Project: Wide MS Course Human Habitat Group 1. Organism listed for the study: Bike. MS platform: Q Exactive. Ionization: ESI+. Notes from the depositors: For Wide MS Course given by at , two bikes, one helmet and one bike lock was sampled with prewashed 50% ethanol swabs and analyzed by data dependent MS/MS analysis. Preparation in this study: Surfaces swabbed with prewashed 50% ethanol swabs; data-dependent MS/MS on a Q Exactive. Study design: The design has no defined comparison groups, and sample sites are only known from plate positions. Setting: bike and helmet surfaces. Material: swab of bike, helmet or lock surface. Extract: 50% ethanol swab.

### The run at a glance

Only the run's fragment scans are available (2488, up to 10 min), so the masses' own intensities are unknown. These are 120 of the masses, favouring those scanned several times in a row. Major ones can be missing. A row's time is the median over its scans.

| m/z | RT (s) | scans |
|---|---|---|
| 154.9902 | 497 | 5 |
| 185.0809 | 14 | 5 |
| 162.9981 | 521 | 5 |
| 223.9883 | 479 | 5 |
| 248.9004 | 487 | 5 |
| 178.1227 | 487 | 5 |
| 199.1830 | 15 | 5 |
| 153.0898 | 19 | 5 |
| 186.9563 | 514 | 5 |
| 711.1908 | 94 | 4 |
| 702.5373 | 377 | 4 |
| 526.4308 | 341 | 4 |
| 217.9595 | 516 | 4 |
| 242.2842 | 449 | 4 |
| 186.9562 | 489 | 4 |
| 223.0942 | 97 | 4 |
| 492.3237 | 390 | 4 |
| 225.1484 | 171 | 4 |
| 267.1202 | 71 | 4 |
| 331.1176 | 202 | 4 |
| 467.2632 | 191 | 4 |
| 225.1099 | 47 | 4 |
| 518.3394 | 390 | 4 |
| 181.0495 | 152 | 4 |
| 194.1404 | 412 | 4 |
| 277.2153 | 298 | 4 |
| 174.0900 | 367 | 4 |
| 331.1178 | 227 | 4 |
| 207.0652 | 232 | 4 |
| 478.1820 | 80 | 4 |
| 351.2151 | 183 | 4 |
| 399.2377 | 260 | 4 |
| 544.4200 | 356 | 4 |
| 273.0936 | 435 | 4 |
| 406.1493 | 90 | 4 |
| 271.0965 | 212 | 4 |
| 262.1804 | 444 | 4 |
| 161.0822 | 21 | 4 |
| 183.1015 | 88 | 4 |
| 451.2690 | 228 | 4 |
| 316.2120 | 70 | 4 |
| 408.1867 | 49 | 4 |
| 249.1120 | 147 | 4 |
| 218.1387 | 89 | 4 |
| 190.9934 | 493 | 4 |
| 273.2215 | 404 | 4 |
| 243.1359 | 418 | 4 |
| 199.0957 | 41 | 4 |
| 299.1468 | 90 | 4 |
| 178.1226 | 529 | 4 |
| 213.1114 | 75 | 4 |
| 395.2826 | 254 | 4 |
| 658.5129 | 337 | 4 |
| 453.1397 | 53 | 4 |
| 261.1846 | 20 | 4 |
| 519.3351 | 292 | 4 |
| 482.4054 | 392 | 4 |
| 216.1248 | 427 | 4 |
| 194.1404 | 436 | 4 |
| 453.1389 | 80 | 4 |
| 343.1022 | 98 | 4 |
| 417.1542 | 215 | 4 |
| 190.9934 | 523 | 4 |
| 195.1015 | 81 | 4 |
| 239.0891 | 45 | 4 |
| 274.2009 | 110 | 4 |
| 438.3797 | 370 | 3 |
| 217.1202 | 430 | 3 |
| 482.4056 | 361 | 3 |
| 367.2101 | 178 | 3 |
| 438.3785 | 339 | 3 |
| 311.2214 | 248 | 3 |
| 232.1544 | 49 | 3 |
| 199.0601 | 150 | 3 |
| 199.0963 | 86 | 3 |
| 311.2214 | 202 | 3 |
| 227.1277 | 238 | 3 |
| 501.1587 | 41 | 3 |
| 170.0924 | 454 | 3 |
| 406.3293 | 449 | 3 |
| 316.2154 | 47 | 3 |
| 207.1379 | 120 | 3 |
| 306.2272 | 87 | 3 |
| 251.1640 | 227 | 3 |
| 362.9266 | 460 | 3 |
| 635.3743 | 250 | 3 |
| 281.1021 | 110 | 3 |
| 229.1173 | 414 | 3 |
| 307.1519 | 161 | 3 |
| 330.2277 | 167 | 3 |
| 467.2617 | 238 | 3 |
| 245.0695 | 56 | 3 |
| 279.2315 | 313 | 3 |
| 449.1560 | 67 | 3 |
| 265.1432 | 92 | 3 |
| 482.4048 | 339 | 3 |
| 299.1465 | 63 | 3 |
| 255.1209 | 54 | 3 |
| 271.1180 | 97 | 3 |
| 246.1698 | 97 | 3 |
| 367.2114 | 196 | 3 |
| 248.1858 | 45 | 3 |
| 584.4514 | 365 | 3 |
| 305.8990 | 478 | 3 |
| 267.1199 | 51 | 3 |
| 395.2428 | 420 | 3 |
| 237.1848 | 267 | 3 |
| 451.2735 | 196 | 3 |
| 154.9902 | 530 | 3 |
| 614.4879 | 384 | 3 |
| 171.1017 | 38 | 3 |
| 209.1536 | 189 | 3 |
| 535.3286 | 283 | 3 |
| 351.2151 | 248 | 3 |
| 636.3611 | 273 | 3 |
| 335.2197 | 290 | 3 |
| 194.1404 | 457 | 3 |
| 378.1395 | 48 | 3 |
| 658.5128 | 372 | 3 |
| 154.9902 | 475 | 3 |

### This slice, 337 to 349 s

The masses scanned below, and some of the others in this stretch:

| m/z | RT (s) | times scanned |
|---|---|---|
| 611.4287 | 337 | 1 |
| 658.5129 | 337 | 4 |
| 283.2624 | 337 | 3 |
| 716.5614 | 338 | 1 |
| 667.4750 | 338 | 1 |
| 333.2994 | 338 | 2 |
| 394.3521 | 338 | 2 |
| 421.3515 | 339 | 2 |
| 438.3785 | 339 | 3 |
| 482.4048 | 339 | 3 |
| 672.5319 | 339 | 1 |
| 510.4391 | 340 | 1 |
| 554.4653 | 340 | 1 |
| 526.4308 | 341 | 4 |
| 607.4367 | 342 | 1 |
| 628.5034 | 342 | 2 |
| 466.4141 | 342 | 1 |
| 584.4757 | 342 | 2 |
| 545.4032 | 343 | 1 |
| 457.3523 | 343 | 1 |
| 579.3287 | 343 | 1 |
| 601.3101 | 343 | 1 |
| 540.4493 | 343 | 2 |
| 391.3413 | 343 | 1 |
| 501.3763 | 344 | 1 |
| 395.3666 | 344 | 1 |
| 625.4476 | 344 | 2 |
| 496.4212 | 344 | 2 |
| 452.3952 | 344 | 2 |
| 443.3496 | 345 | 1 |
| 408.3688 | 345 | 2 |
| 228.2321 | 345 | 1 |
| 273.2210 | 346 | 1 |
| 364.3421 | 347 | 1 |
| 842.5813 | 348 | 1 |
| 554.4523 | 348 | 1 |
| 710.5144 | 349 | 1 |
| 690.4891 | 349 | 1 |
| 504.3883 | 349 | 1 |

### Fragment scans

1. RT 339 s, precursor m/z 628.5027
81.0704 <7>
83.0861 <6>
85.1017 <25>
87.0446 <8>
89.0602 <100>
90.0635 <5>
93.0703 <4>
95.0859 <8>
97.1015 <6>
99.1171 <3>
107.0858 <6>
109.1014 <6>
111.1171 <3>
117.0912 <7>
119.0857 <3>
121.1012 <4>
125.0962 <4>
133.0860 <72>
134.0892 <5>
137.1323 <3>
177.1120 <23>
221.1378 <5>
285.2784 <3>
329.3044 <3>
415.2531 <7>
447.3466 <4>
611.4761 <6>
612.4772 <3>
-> Likely formula C32H66O10 ([M+NH4]+, ion C32H70NO10+). Estimated probability 0.93. Class: Organooxygen compounds.
Fragment ions: 415.2531 = C18H39O10+; 221.1378 = C10H21O5+; 177.1120 = C8H17O4+; 117.0912 = C6H13O2+; 109.1014 = C8H13+; 107.0858 = C8H11+; 97.1015 = C7H13+; 95.0859 = C7H11+; 93.0703 = C7H9+; 89.0602 = C4H9O2+; 87.0446 = C4H7O2+; 85.1017 = C6H13+; 83.0861 = C6H11+; 81.0704 = C6H9+
Candidates for C32H66O10 [M+NH4]+, with the chance of each: CCCCCCCCCCCCCCOCCOCCOCCOCCOCCOCCOCCOCCOCCO: 0.50; none of these: 0.50

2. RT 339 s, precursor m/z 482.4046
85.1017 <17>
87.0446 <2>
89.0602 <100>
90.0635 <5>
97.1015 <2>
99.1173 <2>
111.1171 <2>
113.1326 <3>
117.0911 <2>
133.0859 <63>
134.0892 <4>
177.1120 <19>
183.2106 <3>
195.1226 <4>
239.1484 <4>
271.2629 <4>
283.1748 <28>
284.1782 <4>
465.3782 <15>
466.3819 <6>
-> Likely formula C25H52O7 ([M+NH4]+, ion C25H56NO7+). Estimated probability 0.86. Class: Organooxygen compounds.
Fragment ions: 465.3782 = C25H53O7+ loss of NH3; 283.1748 = C12H27O7+; 85.1017 = C6H13+
Candidates for C25H52O7 [M+NH4]+, with the chance of each: CCCCCCCCCCCCCOCCOCCOCCOCCOCCOCCO: 0.27; CCCCCCCCCCCC(C)OCCOCCOCCOCCOCCOCCO (in silico): 0.08; none of these: 0.65

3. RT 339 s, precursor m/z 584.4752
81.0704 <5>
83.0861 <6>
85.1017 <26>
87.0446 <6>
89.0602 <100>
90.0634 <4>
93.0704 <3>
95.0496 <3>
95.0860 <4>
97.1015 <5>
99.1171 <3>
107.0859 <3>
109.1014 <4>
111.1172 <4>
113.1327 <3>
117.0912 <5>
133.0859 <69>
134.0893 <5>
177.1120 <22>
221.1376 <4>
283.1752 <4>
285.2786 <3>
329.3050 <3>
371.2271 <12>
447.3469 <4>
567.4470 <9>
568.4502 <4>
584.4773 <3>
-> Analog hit: Polidocanol | CCCCCCCCCCCCOCCOCCOCCOCCOCCOCCOCCOCCOCCO | [M+NH4]+ | delta -15.9949 | -O. That gives C30H62O9 ([M+NH4]+). Treat the relationship as a lead only.
Fragment ions: 584.4773 = precursor; 567.4470 = C30H63O9+ loss of NH3; 371.2271 = C16H35O9+; 285.2786 = C18H37O2+; 283.1752 = C12H27O7+; 221.1376 = C10H21O5+; 177.1120 = C8H17O4+; 117.0912 = C6H13O2+; 113.1327 = C8H17+; 111.1172 = C8H15+; 99.1171 = C7H15+; 97.1015 = C7H13+; 89.0602 = C4H9O2+; 87.0446 = C4H7O2+; 85.1017 = C6H13+; 83.0861 = C6H11+

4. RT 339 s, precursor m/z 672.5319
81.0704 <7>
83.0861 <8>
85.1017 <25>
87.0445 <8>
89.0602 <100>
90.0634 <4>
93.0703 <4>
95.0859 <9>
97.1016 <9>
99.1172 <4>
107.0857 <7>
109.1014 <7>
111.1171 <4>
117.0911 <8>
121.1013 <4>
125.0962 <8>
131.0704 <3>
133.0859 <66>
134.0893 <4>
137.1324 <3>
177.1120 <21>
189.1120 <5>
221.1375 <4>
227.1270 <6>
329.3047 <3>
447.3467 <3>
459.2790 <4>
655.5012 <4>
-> Fragments with one fitting formula: 117.0911 C6H13O2+, 109.1014 C8H13+, 107.0857 C8H11+, 97.1016 C7H13+, 95.0859 C7H11+, 89.0602 C4H9O2+, 87.0445 C4H7O2+, 85.1017 C6H13+, 83.0861 C6H11+, 81.0704 C6H9+. Possible markers: 89.0602 (polyethylene glycol unit). No formula scored well. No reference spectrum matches.

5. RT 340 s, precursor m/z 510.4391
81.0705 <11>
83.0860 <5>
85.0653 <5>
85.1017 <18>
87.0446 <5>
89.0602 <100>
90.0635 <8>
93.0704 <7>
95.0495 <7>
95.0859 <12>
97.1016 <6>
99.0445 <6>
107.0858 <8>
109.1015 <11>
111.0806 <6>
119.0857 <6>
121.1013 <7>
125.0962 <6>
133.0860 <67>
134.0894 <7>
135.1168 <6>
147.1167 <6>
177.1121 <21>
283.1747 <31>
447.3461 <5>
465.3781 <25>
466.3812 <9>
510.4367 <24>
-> Likely formula C27H56O7 ([M+NH4]+, ion C27H60NO7+). This scan alone may not settle the call. Estimated probability 0.82.
Fragment ions: 510.4367 = precursor; 465.3781 = C25H53O7+ loss of C2H7N; 283.1747 = C12H27O7+; 147.1167 = C11H15+; 135.1168 = C10H15+; 119.0857 = C9H11+; 111.0806 = C7H11O+; 109.1015 = C8H13+; 107.0858 = C8H11+; 99.0445 = C5H7O2+; 97.1016 = C7H13+; 95.0859 = C7H11+; 95.0495 = C6H7O+; 93.0704 = C7H9+; 87.0446 = C4H7O2+; 85.1017 = C6H13+; 85.0653 = C5H9O+; 83.0860 = C6H11+; 81.0705 = C6H9+
Candidates for C27H56O7 [M+NH4]+, with the chance of each: CCCCCCCCCCCCCCCOCCOCCOCCOCCOCCOCCO: 0.37; none of these: 0.63

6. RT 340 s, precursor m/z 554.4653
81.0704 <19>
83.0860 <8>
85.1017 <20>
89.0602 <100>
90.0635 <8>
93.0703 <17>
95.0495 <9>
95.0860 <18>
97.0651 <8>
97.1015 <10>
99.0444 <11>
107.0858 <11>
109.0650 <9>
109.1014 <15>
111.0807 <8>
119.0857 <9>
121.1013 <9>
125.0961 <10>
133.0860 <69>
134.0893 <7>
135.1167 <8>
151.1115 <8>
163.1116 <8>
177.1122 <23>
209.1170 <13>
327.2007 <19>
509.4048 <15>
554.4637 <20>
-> Likely formula C29H60O8 ([M+NH4]+, ion C29H64NO8+). Estimated probability 0.93.
Fragment ions: 554.4637 = precursor; 509.4048 = C27H57O8+ loss of C2H7N; 327.2007 = C14H31O8+; 209.1170 = C12H17O3+; 163.1116 = C11H15O+; 151.1115 = C10H15O+; 135.1167 = C10H15+; 119.0857 = C9H11+; 111.0807 = C7H11O+; 109.1014 = C8H13+; 109.0650 = C7H9O+; 107.0858 = C8H11+; 99.0444 = C5H7O2+; 97.1015 = C7H13+; 97.0651 = C6H9O+; 95.0860 = C7H11+; 95.0495 = C6H7O+; 93.0703 = C7H9+; 85.1017 = C6H13+; 83.0860 = C6H11+; 81.0704 = C6H9+
Candidates for C29H60O8 [M+NH4]+, with the chance of each: CCCCCCCCCCCCCCCOCCOCCOCCOCCOCCOCCOCCO: 0.41; CC(C)CCCC(C)CCCC(C)CCOCCOCCOCCOCCOCCOCCOCCO: 0.04; none of these: 0.55

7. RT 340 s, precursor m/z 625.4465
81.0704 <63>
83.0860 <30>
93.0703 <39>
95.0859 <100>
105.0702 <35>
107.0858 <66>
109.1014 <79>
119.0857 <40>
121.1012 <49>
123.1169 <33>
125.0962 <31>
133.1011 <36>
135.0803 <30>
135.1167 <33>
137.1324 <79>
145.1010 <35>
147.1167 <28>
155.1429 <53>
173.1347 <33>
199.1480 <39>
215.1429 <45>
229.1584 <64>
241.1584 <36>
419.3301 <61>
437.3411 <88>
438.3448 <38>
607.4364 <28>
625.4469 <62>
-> Ion C39H61O6+; neutral C39H60O6, RDBE 10; structure open.
Fragment ions: 625.4469 = precursor; 607.4364 = C39H59O5+ loss of H2O; 437.3411 = C30H45O2+; 419.3301 = C30H43O+; 241.1584 = C17H21O+; 229.1584 = C16H21O+; 215.1429 = C15H19O+; 199.1480 = C15H19+; 155.1429 = C10H19O+; 147.1167 = C11H15+; 145.1010 = C11H13+; 137.1324 = C10H17+; 135.1167 = C10H15+; 123.1169 = C9H15+; 119.0857 = C9H11+; 109.1014 = C8H13+; 107.0858 = C8H11+; 105.0702 = C8H9+; 95.0859 = C7H11+; 93.0703 = C7H9+; 83.0860 = C6H11+; 81.0704 = C6H9+

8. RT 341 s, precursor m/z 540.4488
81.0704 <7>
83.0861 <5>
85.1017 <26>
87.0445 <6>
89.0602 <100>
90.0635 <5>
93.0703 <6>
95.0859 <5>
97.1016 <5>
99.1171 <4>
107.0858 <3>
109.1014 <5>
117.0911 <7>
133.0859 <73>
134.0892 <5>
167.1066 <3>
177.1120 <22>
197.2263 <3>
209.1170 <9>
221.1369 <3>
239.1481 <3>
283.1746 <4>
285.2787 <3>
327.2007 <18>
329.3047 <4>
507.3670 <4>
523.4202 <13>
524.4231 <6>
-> [M+NH4]+ of C28H58O8; a weak lead is CCCCCCCCCCCCCCOCCOCCOCCOCCOCCOCCOCCO or something close to it. Estimated probability 0.51. Class: Organooxygen compounds.
Fragment ions: 523.4202 = C28H59O8+ loss of NH3; 327.2007 = C14H31O8+; 283.1746 = C12H27O7+; 209.1170 = C12H17O3+; 117.0911 = C6H13O2+; 109.1014 = C8H13+; 97.1016 = C7H13+; 95.0859 = C7H11+; 93.0703 = C7H9+; 87.0445 = C4H7O2+; 85.1017 = C6H13+; 83.0861 = C6H11+; 81.0704 = C6H9+

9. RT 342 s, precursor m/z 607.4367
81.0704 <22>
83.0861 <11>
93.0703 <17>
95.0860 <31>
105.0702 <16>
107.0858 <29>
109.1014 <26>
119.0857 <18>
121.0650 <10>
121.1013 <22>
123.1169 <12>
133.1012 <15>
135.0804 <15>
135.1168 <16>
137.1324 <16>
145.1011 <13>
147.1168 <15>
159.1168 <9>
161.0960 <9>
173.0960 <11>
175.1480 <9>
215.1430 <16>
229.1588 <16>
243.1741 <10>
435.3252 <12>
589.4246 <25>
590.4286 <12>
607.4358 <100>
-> Candidate ion formulas, none certain: C39H59O5+ 0.86. Assuming C39H59O5+: peaks explained: 589.4246 C39H57O4+, 435.3252 C30H43O2+, 243.1741 C17H23O+, 229.1588 C16H21O+, 215.1430 C15H19O+, 175.1480 C13H19+, 173.0960 C12H13O+, 161.0960 C11H13O+, 159.1168 C12H15+, 147.1168 C11H15+, 145.1011 C11H13+, 137.1324 C10H17+, 135.1168 C10H15+, 123.1169 C9H15+, 121.0650 C8H9O+, 119.0857 C9H11+, 109.1014 C8H13+, 107.0858 C8H11+, 105.0702 C8H9+, 95.0860 C7H11+, 93.0703 C7H9+, 83.0861 C6H11+, 81.0704 C6H9+. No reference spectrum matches.

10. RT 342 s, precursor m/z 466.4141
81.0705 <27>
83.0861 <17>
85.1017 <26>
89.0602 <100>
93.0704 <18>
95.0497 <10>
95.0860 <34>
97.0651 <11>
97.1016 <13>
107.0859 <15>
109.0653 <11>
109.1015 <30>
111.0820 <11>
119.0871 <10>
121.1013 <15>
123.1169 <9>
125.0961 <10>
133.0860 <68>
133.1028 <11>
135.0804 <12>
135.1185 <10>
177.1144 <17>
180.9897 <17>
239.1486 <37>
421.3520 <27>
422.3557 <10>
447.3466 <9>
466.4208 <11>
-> Fragments with one fitting formula: 123.1169 C9H15+, 109.1015 C8H13+, 109.0653 C7H9O+, 107.0859 C8H11+, 97.1016 C7H13+, 97.0651 C6H9O+, 95.0860 C7H11+, 95.0497 C6H7O+, 93.0704 C7H9+, 89.0602 C4H9O2+, 85.1017 C6H13+, 83.0861 C6H11+, 81.0705 C6H9+. Possible markers: 89.0602 (polyethylene glycol unit). No formula scored well. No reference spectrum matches.

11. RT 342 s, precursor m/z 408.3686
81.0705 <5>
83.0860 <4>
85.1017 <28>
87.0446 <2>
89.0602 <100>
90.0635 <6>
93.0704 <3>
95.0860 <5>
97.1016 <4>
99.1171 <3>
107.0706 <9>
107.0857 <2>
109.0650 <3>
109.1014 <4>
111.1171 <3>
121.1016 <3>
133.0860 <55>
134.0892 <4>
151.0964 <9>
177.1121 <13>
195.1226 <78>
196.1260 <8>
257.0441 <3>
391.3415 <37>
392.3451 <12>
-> [M+NH4]+ of C22H46O5; a weak lead is 2-[2-[2-(2-tetradecoxyethoxy)ethoxy]ethoxy]ethanol, CCCCCCCCCCCCCCOCCOCCOCCOCCO or something close to it. Estimated probability 0.69. Class: Organooxygen compounds.
Fragment ions: 391.3415 = C22H47O5+ loss of NH3; 195.1226 = C8H19O5+; 151.0964 = C6H15O4+; 107.0706 = C4H11O3+; 97.1016 = C7H13+; 95.0860 = C7H11+; 85.1017 = C6H13+; 83.0860 = C6H11+; 81.0705 = C6H9+

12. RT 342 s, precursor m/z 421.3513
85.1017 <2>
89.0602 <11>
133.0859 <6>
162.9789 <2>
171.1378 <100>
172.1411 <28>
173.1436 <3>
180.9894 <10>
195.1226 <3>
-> Likely formula C23H48O6 ([M+H]+, ion C23H49O6+). Estimated probability 0.74.
Fragment ions: 171.1378 = C10H19O2+
Candidates for C23H48O6 [M+H]+, with the chance of each: 2-[2-[2-[2-(2-tridecoxyethoxy)ethoxy]ethoxy]ethoxy]ethanol, CCCCCCCCCCCCCOCCOCCOCCOCCOCCO: 0.26; none of these: 0.74

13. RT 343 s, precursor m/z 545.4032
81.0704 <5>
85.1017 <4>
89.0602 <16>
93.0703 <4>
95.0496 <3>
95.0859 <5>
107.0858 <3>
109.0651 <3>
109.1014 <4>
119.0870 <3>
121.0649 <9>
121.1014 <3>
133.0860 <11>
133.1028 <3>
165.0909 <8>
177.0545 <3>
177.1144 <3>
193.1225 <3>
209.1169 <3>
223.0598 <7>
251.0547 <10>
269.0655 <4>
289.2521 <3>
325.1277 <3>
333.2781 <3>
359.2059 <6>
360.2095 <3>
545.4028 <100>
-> Elutes with scan 8, and together they fit one molecule, C28H58O8, as [M+NH4]+ there and [M+Na]+ here. The ion is then C28H58NaO8+.
Fragment ions: 545.4028 = precursor; 289.2521 = C20H33O+; 209.1169 = C12H17O3+; 193.1225 = C12H17O2+; 165.0909 = C10H13O2+; 121.0649 = C8H9O+; 109.1014 = C8H13+; 109.0651 = C7H9O+; 107.0858 = C8H11+; 95.0859 = C7H11+; 95.0496 = C6H7O+; 93.0703 = C7H9+; 85.1017 = C6H13+; 81.0704 = C6H9+

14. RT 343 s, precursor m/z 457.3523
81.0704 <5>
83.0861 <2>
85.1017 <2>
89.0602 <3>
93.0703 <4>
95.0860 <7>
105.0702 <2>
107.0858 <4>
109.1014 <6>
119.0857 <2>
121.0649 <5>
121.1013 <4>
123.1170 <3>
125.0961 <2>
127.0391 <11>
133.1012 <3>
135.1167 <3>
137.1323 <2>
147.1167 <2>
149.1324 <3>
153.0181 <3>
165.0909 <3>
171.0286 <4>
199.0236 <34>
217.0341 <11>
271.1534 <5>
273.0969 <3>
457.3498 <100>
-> Fragments with one fitting formula: 149.1324 C11H17+, 147.1167 C11H15+, 137.1323 C10H17+, 135.1167 C10H15+, 127.0391 C6H7O3+, 123.1170 C9H15+, 121.0649 C8H9O+, 119.0857 C9H11+, 109.1014 C8H13+, 107.0858 C8H11+, 105.0702 C8H9+, 95.0860 C7H11+, 93.0703 C7H9+, 89.0602 C4H9O2+, 85.1017 C6H13+, 83.0861 C6H11+, 81.0704 C6H9+. No formula scored well. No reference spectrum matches.

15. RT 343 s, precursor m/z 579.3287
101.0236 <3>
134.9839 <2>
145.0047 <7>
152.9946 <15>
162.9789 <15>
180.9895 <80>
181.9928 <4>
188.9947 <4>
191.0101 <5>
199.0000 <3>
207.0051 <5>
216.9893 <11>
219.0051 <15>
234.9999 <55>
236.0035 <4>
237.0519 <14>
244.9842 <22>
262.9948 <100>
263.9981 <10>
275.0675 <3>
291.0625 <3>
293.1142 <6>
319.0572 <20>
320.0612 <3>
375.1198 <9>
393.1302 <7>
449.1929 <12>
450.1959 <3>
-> Likely formula C28H51O10P ([M+H]+, ion C28H52O10P+). Estimated probability 0.86.
Fragment ions: 449.1929 = C20H34O9P+; 393.1302 = C16H26O9P+; 293.1142 = C12H22O6P+; 262.9948 = C8H8O8P+; 244.9842 = C8H6O7P+; 237.0519 = C8H14O6P+; 234.9999 = C7H8O7P+; 219.0051 = C7H8O6P+; 216.9893 = C7H6O6P+; 207.0051 = C6H8O6P+; 191.0101 = C6H8O5P+; 188.9947 = C6H6O5P+; 180.9895 = C4H6O6P+; 162.9789 = C4H4O5P+; 152.9946 = C3H6O5P+; 145.0047 = C5H6O3P+
Candidates for C28H51O10P [M+H]+, with the chance of each: CCCCOC(=O)CC(C(=O)OCCCC)P(=O)(OCCCC)C(CC(=O)OCCCC)C(=O)OCCCC (in silico): 0.18; none of these: 0.82

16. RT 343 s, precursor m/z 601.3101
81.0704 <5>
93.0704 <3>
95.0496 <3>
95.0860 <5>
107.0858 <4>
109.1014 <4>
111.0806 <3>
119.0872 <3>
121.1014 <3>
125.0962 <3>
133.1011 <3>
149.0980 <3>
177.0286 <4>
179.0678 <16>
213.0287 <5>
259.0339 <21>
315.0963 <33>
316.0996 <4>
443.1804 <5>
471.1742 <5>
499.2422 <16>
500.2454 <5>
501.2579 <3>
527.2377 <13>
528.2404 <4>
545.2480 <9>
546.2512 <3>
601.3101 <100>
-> Appears at about the same time as scan 15, and the two masses fit one molecule, C28H51O10P, as [M+H]+ there and [M+Na]+ here. That would make the ion C28H51NaO10P+.
Fragment ions: 601.3101 = precursor; 545.2480 = C24H43NaO10P+ loss of C4H8; 527.2377 = C24H41NaO9P+ loss of C4H10O; 501.2579 = C23H43NaO8P+; 499.2422 = C23H41NaO8P+; 471.1742 = C20H33NaO9P+; 443.1804 = C19H33NaO8P+; 315.0963 = C12H21NaO6P+; 259.0339 = C8H13NaO6P+; 213.0287 = C7H11NaO4P+; 179.0678 = C8H12NaO3+; 177.0286 = C4H11NaO4P+; 111.0806 = C7H11O+; 109.1014 = C8H13+; 107.0858 = C8H11+; 95.0860 = C7H11+; 95.0496 = C6H7O+; 93.0704 = C7H9+; 81.0704 = C6H9+

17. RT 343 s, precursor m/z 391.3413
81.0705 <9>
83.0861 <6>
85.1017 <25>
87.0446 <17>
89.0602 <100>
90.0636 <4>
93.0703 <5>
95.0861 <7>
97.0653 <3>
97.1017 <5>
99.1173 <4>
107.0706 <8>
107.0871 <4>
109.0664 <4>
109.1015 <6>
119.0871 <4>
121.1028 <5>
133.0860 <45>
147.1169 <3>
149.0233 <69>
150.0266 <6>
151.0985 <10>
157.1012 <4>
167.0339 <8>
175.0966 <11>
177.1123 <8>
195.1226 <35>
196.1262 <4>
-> Elutes with scan 11, and together they fit one molecule, C22H46O5, as [M+NH4]+ there and [M+H]+ here. [M+H]+ of C22H46O5; a weak lead is 2-[2-[2-(2-tetradecoxyethoxy)ethoxy]ethoxy]ethanol, CCCCCCCCCCCCCCOCCOCCOCCOCCO or something close to it. Estimated probability 0.68. Class: Organooxygen compounds.
Fragment ions: 195.1226 = C8H19O5+; 175.0966 = C8H15O4+; 109.1015 = C8H13+; 107.0706 = C4H11O3+; 97.1017 = C7H13+; 95.0861 = C7H11+; 93.0703 = C7H9+; 87.0446 = C4H7O2+; 85.1017 = C6H13+; 83.0861 = C6H11+; 81.0705 = C6H9+

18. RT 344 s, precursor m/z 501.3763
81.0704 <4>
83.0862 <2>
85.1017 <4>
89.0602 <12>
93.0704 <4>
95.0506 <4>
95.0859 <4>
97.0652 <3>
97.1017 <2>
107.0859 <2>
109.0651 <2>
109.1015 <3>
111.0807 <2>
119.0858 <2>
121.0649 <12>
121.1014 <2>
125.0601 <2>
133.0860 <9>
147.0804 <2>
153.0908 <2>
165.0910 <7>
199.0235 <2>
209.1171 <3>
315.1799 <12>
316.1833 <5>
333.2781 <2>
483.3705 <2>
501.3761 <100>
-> Likely formula C26H54O7 ([M+Na]+, ion C26H54NaO7+). Another ion of the same compound would help confirm this. Estimated probability 0.74.
Fragment ions: 501.3761 = precursor; 209.1171 = C12H17O3+; 165.0910 = C10H13O2+; 147.0804 = C10H11O+; 125.0601 = C7H9O2+; 121.0649 = C8H9O+; 119.0858 = C9H11+; 111.0807 = C7H11O+; 109.1015 = C8H13+; 109.0651 = C7H9O+; 107.0859 = C8H11+; 97.1017 = C7H13+; 97.0652 = C6H9O+; 95.0859 = C7H11+; 93.0704 = C7H9+; 85.1017 = C6H13+; 83.0862 = C6H11+; 81.0704 = C6H9+

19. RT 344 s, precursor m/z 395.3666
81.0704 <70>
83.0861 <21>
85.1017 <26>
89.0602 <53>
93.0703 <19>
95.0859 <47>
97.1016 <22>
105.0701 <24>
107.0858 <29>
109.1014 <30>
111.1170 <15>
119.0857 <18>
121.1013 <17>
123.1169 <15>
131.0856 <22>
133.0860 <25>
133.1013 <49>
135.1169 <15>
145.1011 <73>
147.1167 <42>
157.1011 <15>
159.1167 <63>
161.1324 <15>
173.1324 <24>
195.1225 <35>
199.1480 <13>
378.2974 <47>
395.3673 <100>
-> Likely formula C29H50O2 ([M+H-2H2O]+, ion C29H47+). Estimated probability 0.83. Class: Steroids and steroid derivatives.
Fragment ions: 395.3673 = precursor; 199.1480 = C15H19+; 173.1324 = C13H17+; 161.1324 = C12H17+; 159.1167 = C12H15+; 157.1011 = C12H13+; 147.1167 = C11H15+; 145.1011 = C11H13+; 135.1169 = C10H15+; 131.0856 = C10H11+; 123.1169 = C9H15+; 119.0857 = C9H11+; 111.1170 = C8H15+; 109.1014 = C8H13+; 107.0858 = C8H11+; 105.0701 = C8H9+; 97.1016 = C7H13+; 95.0859 = C7H11+; 93.0703 = C7H9+; 85.1017 = C6H13+; 83.0861 = C6H11+; 81.0704 = C6H9+

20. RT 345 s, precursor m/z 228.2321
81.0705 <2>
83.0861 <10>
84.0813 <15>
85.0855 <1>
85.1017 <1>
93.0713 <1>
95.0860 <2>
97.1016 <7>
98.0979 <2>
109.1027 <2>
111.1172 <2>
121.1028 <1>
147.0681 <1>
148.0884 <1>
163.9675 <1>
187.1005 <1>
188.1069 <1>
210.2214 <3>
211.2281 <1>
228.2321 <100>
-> Likely formula C14H29NO ([M+H]+, ion C14H30NO+). Estimated probability 0.98.
Fragment ions: 228.2321 = precursor; 210.2214 = C14H28N+ loss of H2O; 111.1172 = C8H15+; 97.1016 = C7H13+; 95.0860 = C7H11+; 85.1017 = C6H13+; 84.0813 = C5H10N+; 83.0861 = C6H11+; 81.0705 = C6H9+
Candidates for C14H29NO [M+H]+, with the chance of each: N-tetradecylidenehydroxylamine, CCCCCCCCCCCCCC=NO: 0.19; none of these: 0.81

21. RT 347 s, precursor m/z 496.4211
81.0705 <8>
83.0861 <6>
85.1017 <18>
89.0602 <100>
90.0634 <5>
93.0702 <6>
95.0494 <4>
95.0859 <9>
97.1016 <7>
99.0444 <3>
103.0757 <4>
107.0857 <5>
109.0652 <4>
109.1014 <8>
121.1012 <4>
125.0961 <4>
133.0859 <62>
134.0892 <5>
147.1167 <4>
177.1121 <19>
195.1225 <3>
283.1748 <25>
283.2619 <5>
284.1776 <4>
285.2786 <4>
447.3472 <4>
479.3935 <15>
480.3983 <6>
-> Elutes with scan 18, and the two masses fit one molecule, C26H54O7, as [M+Na]+ there and [M+NH4]+ here. That would make the ion C26H58NO7+.
Fragment ions: 479.3935 = C26H55O7+ loss of NH3; 283.1748 = C12H27O7+; 109.1014 = C8H13+; 107.0857 = C8H11+; 103.0757 = C5H11O2+; 97.1016 = C7H13+; 95.0859 = C7H11+; 95.0494 = C6H7O+; 93.0702 = C7H9+; 85.1017 = C6H13+; 83.0861 = C6H11+; 81.0705 = C6H9+
Candidates for C26H54O7 [M+NH4]+, with the chance of each: 3,6,9,12,15,18-Hexaoxadotriacontan-1-ol, CCCCCCCCCCCCCCOCCOCCOCCOCCOCCOCCO: 0.41; none of these: 0.59

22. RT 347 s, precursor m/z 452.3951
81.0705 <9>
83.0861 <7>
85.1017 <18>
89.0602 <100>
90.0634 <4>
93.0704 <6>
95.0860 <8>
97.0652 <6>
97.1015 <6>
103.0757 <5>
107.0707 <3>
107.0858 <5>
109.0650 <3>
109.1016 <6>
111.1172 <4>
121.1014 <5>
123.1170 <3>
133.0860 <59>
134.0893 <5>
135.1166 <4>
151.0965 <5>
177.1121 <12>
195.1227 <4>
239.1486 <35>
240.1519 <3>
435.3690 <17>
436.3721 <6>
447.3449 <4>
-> [M+NH4]+ of C24H50O6; a weak lead is CCCCCCCCCCCCCCOCCOCCOCCOCCOCCO or something close to it. Estimated probability 0.53. Class: Organooxygen compounds.
Fragment ions: 435.3690 = C24H51O6+ loss of NH3; 239.1486 = C10H23O6+; 151.0965 = C6H15O4+; 109.1016 = C8H13+; 107.0858 = C8H11+; 103.0757 = C5H11O2+; 97.1015 = C7H13+; 97.0652 = C6H9O+; 95.0860 = C7H11+; 93.0704 = C7H9+; 85.1017 = C6H13+; 83.0861 = C6H11+; 81.0705 = C6H9+

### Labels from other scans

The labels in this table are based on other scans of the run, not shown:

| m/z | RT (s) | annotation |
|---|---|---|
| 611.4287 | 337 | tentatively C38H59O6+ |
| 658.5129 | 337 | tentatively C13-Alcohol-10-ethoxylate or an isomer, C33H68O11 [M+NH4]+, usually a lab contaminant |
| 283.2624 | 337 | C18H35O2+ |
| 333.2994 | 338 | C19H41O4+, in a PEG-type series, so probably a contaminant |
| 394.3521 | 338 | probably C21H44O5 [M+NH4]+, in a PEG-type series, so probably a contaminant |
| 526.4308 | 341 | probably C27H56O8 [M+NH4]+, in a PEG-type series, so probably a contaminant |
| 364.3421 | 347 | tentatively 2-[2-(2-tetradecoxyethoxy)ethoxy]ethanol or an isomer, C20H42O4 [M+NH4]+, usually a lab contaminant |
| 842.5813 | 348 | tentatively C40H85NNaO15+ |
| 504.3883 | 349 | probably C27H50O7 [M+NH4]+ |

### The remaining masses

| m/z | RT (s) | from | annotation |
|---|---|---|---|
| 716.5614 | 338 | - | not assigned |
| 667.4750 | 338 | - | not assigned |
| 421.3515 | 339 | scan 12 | probably C23H48O6 [M+H]+, in a PEG-type series, so probably a contaminant |
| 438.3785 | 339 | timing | probably [M+NH4]+ of the molecule that gives 421.3515 (C23H48O6), in a PEG-type series, so probably a contaminant |
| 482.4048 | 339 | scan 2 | probably C25H52O7 [M+NH4]+, in a PEG-type series, so probably a contaminant |
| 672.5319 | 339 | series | probably a PEG-type polymer or detergent, one of a series with steps of C2H4O |
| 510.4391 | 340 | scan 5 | probably C27H56O7 [M+NH4]+ |
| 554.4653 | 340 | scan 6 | probably C29H60O8 [M+NH4]+ |
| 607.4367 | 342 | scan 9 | not assigned |
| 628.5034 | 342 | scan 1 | probably C32H66O10 [M+NH4]+, in a PEG-type series, so probably a contaminant |
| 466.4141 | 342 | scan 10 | not assigned |
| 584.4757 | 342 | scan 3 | probably C30H62O9 [M+NH4]+, in a PEG-type series, so probably a contaminant |
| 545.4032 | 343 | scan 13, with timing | probably [M+Na]+ of the molecule that gives 540.4493 (tentatively CCCCCCCCCCCCCCOCCOCCOCCOCCOCCOCCOCCO or an isomer), usually a lab contaminant |
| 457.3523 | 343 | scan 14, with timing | probably [M+Na]+ of the molecule that gives 452.3952 (tentatively CCCCCCCCCCCCCCOCCOCCOCCOCCOCCO or an isomer), usually a lab contaminant |
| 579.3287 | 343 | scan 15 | probably C28H51O10P [M+H]+ |
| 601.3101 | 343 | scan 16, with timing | probably [M+Na]+ of the molecule that gives 579.3287 (C28H51O10P) |
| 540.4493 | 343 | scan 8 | tentatively CCCCCCCCCCCCCCOCCOCCOCCOCCOCCOCCOCCO or an isomer, C28H58O8 [M+NH4]+, usually a lab contaminant |
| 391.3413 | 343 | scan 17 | tentatively 2-[2-[2-(2-tetradecoxyethoxy)ethoxy]ethoxy]ethanol or an isomer, C22H46O5 [M+H]+, usually a lab contaminant |
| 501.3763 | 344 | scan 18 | probably C26H54O7 [M+Na]+ |
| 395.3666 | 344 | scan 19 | probably C29H50O2 [M+H-2H2O]+ |
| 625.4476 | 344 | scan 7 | C39H61O6+ |
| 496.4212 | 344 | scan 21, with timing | probably [M+NH4]+ of the molecule that gives 501.3763 (C26H54O7) |
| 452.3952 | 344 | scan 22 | tentatively CCCCCCCCCCCCCCOCCOCCOCCOCCOCCO or an isomer, C24H50O6 [M+NH4]+, usually a lab contaminant |
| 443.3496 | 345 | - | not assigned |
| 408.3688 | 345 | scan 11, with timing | probably [M+NH4]+ of the molecule that gives 391.3413 (C22H46O5), usually a lab contaminant |
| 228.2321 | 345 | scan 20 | probably C14H29NO [M+H]+ |
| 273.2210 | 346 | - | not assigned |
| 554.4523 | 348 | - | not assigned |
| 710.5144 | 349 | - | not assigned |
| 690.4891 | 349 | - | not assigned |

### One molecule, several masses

- At 339 s, 2 masses probably come from one molecule, C23H48O6, in a PEG-type series, so probably a contaminant: 421.3515 [M+H]+ and 438.3785 [M+NH4]+.
- At 343 s, 2 masses probably come from one molecule, C28H51O10P: 579.3287 [M+H]+ and 601.3101 [M+Na]+.
- At 343 s, 2 masses probably come from one molecule, tentatively CCCCCCCCCCCCCCOCCOCCOCCOCCOCCOCCOCCO or an isomer (C28H58O8), usually a lab contaminant: 540.4493 [M+NH4]+ and 545.4032 [M+Na]+.
- At 343 s, 2 masses probably come from one molecule, tentatively 2-[2-[2-(2-tetradecoxyethoxy)ethoxy]ethoxy]ethanol or an isomer (C22H46O5), usually a lab contaminant: 391.3413 [M+H]+ and 408.3688 [M+NH4]+.
- At 344 s, 2 masses probably come from one molecule, C26H54O7: 501.3763 [M+Na]+ and 496.4212 [M+NH4]+.
- At 344 s, 2 masses probably come from one molecule, tentatively CCCCCCCCCCCCCCOCCOCCOCCOCCOCCO or an isomer (C24H50O6), usually a lab contaminant: 452.3952 [M+NH4]+ and 457.3523 [M+Na]+.